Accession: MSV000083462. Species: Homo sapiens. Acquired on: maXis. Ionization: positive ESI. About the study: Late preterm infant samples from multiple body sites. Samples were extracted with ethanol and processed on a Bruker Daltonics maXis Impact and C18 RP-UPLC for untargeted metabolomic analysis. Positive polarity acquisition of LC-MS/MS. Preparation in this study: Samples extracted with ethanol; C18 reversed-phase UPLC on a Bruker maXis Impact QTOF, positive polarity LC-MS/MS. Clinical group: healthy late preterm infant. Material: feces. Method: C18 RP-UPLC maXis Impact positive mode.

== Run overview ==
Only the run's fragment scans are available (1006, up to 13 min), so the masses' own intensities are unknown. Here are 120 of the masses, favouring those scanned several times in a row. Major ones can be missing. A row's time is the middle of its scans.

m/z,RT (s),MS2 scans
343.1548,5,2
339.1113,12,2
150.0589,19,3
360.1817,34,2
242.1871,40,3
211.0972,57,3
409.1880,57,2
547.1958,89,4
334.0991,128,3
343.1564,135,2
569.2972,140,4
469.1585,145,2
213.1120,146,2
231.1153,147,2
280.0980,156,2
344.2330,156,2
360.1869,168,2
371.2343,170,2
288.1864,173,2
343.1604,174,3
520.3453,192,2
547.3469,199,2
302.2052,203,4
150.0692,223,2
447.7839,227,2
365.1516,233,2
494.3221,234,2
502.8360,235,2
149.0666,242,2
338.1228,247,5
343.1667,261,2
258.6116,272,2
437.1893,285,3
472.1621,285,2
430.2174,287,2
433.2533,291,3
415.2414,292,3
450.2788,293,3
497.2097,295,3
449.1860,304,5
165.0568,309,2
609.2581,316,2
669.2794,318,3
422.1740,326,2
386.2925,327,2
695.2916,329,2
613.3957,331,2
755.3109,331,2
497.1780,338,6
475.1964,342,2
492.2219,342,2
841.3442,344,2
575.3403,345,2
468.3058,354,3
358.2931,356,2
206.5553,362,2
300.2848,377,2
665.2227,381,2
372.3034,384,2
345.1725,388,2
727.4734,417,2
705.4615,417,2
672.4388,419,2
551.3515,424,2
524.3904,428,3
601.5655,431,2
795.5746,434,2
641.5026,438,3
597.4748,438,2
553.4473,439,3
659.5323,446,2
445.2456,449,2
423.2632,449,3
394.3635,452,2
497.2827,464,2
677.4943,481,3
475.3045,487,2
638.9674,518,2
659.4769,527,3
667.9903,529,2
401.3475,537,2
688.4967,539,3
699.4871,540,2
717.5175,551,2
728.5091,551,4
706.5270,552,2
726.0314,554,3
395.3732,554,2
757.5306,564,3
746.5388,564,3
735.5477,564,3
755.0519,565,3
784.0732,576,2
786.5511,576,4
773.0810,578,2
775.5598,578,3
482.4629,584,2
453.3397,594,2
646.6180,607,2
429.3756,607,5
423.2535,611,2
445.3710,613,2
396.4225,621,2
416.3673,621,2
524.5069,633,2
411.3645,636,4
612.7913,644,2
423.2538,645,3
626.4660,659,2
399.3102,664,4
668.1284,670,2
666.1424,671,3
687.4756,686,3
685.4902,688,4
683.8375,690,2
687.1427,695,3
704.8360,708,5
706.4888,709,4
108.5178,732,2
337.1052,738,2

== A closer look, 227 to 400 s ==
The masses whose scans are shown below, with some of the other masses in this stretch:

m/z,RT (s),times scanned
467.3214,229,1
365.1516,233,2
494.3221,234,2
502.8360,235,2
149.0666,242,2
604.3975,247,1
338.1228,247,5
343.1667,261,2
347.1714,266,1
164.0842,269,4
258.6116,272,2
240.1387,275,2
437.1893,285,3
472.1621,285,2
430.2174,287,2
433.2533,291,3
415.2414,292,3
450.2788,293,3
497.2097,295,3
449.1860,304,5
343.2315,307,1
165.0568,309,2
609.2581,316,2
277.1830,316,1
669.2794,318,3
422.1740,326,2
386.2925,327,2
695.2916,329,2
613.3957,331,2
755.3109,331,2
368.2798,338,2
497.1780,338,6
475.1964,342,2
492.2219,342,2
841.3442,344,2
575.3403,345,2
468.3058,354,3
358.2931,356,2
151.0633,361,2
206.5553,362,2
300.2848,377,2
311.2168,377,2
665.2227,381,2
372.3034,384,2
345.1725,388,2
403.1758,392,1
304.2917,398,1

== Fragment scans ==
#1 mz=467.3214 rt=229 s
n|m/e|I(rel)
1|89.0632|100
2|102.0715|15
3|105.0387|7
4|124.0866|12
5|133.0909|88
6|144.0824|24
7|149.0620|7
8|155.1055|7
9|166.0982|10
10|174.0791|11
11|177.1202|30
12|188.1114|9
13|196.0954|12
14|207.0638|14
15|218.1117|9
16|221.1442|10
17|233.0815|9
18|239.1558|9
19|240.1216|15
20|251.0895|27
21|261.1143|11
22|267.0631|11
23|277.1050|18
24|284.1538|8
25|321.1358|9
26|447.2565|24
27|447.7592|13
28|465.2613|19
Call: By mass alone: 144.0824 C10H10N+.

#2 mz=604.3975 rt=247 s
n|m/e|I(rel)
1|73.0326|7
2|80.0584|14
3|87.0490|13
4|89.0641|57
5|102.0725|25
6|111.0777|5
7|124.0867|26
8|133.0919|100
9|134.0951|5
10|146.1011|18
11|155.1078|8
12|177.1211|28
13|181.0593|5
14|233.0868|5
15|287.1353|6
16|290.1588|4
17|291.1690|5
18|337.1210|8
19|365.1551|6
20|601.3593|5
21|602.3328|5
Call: Tentative composition C27H58NO13+. The call may need more than this one scan. Some main peaks are unassigned, so the spectrum may be mixed.

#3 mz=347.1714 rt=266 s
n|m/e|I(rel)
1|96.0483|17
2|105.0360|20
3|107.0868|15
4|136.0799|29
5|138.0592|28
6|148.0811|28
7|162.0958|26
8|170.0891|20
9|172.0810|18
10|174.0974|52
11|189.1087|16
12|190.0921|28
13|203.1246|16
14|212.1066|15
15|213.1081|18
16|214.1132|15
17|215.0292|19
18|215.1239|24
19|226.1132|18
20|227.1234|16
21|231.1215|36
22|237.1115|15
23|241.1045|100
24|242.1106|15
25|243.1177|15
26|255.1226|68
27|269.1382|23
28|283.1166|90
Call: By mass alone: 107.0868 C8H11+.

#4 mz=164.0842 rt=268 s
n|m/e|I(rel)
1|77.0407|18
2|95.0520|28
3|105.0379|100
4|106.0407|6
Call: Tentative composition C8H10N3O+. The call may need more than this one scan. Some main peaks are unassigned, so the spectrum may be mixed.

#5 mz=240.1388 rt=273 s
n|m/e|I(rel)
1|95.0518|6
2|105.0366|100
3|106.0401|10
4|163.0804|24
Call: Ranked ion formulas (unconfirmed): C8H22N3O3S+, score 0.38.

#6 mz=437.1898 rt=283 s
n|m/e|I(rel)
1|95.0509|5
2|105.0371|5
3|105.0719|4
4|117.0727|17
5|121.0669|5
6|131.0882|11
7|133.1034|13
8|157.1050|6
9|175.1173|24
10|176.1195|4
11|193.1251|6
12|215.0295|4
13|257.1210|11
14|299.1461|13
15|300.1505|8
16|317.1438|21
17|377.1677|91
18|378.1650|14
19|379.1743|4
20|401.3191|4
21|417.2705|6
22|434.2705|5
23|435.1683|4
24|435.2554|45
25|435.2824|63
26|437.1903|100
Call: Neutral losses: C2H4O2 to 377.1677. By mass alone: 95.0509 C6H7O+.

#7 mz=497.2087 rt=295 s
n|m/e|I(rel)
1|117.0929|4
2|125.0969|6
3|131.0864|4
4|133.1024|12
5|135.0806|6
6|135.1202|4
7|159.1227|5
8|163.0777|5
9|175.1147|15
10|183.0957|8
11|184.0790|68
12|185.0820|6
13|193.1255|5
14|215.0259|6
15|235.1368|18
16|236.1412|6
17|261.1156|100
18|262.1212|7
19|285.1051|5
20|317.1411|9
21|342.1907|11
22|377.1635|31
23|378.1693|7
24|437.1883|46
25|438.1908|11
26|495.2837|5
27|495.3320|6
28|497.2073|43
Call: Neutral losses: C2H4O2 to 437.1883. By mass alone: 133.1024 C10H13+.

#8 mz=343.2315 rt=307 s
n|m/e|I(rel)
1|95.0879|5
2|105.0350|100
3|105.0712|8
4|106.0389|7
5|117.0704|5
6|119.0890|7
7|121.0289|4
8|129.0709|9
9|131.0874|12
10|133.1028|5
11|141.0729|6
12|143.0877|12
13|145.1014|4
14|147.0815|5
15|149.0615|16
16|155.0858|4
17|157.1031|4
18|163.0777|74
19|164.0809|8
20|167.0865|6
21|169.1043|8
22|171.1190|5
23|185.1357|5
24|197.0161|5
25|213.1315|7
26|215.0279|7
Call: Tentative composition C22H31O3+. This scan alone may not settle the call.
Peak formulas, by exact mass: 105.0350 C7H5O+; 105.0712 C8H9+; 117.0704 C9H9+; 121.0289 C7H5O2+; 129.0709 C10H9+; 131.0874 C10H11+; 133.1028 C10H13+; 145.1014 C11H13+ loss of C11H18O3; 147.0815 C10H11O+ loss of C12H20O2; 149.0615 C9H9O2+ loss of C13H22O; 155.0858 C12H11+ loss of C10H20O3; 157.1031 C12H13+ loss of C10H18O3; 167.0865 C13H11+ loss of C9H20O3; 171.1190 C13H15+ loss of C9H16O3

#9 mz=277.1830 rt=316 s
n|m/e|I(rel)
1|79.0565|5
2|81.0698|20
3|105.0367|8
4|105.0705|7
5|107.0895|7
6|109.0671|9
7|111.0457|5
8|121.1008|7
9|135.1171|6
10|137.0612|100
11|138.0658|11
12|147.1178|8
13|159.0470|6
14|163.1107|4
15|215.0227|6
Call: Composition C17H25O3+; not identified further.
Peak formulas, by exact mass: 81.0698 C6H9+ loss of C11H16O3; 105.0705 C8H9+ loss of C9H16O3; 111.0457 C6H7O2+ loss of C11H18O; 121.1008 C9H13+ loss of C8H12O3; 135.1171 C10H15+ loss of C7H10O3; 137.0612 C8H9O2+ loss of C9H16O; 147.1178 C11H15+ loss of C6H10O3

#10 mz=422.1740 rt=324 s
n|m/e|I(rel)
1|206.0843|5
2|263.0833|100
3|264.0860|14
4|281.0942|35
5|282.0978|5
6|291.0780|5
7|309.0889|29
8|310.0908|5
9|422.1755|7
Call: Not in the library, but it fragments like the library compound (CC(C)CC(NC(=O)c1cc(-c2ccccn2)nc2ccccc12)C(=O)O) offset by +58.0055 = +C2H2O2. 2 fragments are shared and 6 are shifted. Formula C23H23N3O5, [M+H]+. Treat the relationship as a lead only.
Peak formulas, by exact mass: 263.0833 C16H11N2O2+ loss of C7H13NO3; 281.0942 C16H13N2O3+ loss of C7H11NO2; 291.0780 C17H11N2O3+ loss of C6H13NO2; 309.0889 C17H13N2O4+ loss of C6H11NO; 422.1755 C23H24N3O5+ precursor

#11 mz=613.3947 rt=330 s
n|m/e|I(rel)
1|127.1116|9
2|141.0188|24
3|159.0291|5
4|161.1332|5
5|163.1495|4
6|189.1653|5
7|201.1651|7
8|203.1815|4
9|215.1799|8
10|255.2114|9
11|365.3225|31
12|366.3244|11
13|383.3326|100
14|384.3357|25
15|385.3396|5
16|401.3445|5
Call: Ion C33H57O10+, likely [M+H]+ of C33H56O10; structure open. Likely class: Steroids and steroid derivatives.
Peak formulas, by exact mass: 127.1116 C8H15O+; 141.0188 C6H5O4+; 159.0291 C6H7O5+; 161.1332 C12H17+; 163.1495 C12H19+; 189.1653 C14H21+; 201.1651 C15H21+; 203.1815 C15H23+; 215.1799 C16H23+; 255.2114 C19H27+; 383.3326 C27H43O+; 401.3445 C27H45O2+

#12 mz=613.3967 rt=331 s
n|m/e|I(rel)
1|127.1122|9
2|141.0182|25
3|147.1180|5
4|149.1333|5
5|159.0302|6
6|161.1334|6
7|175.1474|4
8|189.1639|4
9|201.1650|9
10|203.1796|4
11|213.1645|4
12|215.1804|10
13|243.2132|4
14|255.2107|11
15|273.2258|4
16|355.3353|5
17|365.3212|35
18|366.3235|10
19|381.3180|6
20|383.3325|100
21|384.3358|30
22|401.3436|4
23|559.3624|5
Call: Ion C33H57O10+, likely [M+H]+ of C33H56O10; structure open. Likely class: Steroids and steroid derivatives.
Peak formulas, by exact mass: 127.1122 C8H15O+; 141.0182 C6H5O4+; 147.1180 C11H15+; 149.1333 C11H17+; 159.0302 C6H7O5+; 161.1334 C12H17+; 175.1474 C13H19+; 189.1639 C14H21+; 201.1650 C15H21+; 203.1796 C15H23+; 213.1645 C16H21+; 215.1804 C16H23+; 243.2132 C18H27+; 255.2107 C19H27+; 355.3353 C26H43+; 383.3325 C27H43O+; 401.3436 C27H45O2+; 559.3624 C33H51O7+ loss of 3 H2O

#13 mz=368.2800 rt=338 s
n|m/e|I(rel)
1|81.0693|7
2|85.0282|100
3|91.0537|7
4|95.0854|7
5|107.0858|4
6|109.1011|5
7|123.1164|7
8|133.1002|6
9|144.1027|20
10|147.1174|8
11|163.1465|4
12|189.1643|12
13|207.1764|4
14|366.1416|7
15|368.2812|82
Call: acylcarnitine; CAR 14:2; C21H37NO4; [M+H]+.
Peak formulas, by exact mass: 81.0693 C6H9+; 85.0282 C4H5O2+; 91.0537 C7H7+; 95.0854 C7H11+; 107.0858 C8H11+; 109.1011 C8H13+; 123.1164 C9H15+; 144.1027 C7H14NO2+; 147.1174 C11H15+; 189.1643 C14H21+ loss of C7H17NO4; 207.1764 C14H23O+ loss of C7H15NO3; 368.2812 C21H38NO4+ precursor

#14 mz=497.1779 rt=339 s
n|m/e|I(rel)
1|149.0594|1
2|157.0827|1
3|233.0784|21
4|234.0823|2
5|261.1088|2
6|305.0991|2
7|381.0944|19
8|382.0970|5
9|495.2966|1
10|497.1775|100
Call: Ion C25H30NaO9+, likely [M+Na]+ of C25H30O9; structure open. Likely class: Benzene and substituted derivatives.
Peak formulas, by exact mass: 149.0594 C9H9O2+; 233.0784 C11H14NaO4+; 261.1088 C13H18NaO4+; 305.0991 C14H18NaO6+ loss of C11H12O3; 381.0944 C19H18NaO7+ loss of C6H12O2; 497.1775 C25H30NaO9+ precursor

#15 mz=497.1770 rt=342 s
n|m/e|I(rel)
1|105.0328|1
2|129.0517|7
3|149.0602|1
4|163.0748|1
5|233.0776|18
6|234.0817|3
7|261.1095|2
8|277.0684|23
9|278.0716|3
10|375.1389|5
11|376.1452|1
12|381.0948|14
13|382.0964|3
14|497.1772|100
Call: Ion C25H30NaO9+, likely [M+Na]+ of C25H30O9; structure open. Likely class: Benzene and substituted derivatives.
Peak formulas, by exact mass: 129.0517 C4H10NaO3+; 149.0602 C9H9O2+; 233.0776 C11H14NaO4+; 261.1095 C13H18NaO4+; 277.0684 C12H14NaO6+; 381.0948 C19H18NaO7+ loss of C6H12O2; 497.1772 C25H30NaO9+ precursor

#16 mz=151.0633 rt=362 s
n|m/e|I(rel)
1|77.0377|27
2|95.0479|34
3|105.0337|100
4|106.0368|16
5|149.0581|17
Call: Ion C6H7N4O+, likely [M+H]+ of C6H6N4O; structure open.

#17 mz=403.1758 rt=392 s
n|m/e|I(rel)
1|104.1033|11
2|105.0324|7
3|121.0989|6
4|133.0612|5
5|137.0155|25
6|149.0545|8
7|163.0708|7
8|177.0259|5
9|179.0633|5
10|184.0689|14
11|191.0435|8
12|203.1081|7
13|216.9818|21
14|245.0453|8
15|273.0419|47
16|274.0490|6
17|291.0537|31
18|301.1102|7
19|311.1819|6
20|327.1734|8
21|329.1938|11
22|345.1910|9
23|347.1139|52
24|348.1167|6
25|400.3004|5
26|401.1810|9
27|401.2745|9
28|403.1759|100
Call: Tentative composition C22H27O7+.

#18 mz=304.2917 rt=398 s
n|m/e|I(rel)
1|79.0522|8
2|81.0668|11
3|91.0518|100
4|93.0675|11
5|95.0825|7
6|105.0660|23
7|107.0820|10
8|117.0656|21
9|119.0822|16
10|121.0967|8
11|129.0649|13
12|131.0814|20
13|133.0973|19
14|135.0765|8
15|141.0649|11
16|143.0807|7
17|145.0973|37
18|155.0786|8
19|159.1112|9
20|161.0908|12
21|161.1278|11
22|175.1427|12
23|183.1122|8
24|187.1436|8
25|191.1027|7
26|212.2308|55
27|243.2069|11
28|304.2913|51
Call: No annotation.

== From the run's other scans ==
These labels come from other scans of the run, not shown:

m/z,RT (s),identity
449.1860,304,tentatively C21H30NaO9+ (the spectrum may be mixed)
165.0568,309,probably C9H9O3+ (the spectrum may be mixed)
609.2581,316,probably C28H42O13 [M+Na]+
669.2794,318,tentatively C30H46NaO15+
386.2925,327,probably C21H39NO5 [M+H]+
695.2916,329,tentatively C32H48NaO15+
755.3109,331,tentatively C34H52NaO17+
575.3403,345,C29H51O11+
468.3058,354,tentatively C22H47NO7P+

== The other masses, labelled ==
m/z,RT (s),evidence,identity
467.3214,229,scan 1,no label
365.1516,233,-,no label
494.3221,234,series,"likely a PEG-type polymer or detergent, one of a series 44.026 Da apart in neutral mass"
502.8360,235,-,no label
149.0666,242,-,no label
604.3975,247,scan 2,tentatively C27H58NO13+ (the spectrum may be mixed)
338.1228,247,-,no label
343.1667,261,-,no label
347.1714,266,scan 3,no label
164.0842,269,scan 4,tentatively C8H10N3O+ (the spectrum may be mixed)
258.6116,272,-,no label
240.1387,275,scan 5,no label
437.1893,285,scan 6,no label
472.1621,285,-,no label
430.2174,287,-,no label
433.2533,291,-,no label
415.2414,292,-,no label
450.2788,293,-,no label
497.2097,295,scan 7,no label
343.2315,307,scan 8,tentatively C22H31O3+
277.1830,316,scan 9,C17H25O3+
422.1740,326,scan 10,probably C23H23N3O5 [M+H]+
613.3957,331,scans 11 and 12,probably C33H56O10 [M+H]+
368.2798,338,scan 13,"CAR 14:2, C21H37NO4 [M+H]+"
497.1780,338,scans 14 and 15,probably C25H30O9 [M+Na]+
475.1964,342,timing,probably [M+H]+ of the molecule that gives 497.1780 (C25H30O9)
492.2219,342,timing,probably [M+NH4]+ of the molecule that gives 497.1780 (C25H30O9)
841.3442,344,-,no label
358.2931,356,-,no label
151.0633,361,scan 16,probably C6H6N4O [M+H]+
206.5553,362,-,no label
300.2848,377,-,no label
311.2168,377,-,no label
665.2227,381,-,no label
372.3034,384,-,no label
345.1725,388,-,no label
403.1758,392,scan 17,tentatively C22H27O7+
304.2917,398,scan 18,no label

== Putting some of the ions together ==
- At 338 s, 3 masses probably come from one molecule, C25H30O9: 497.1780 [M+Na]+, 475.1964 [M+H]+ and 492.2219 [M+NH4]+.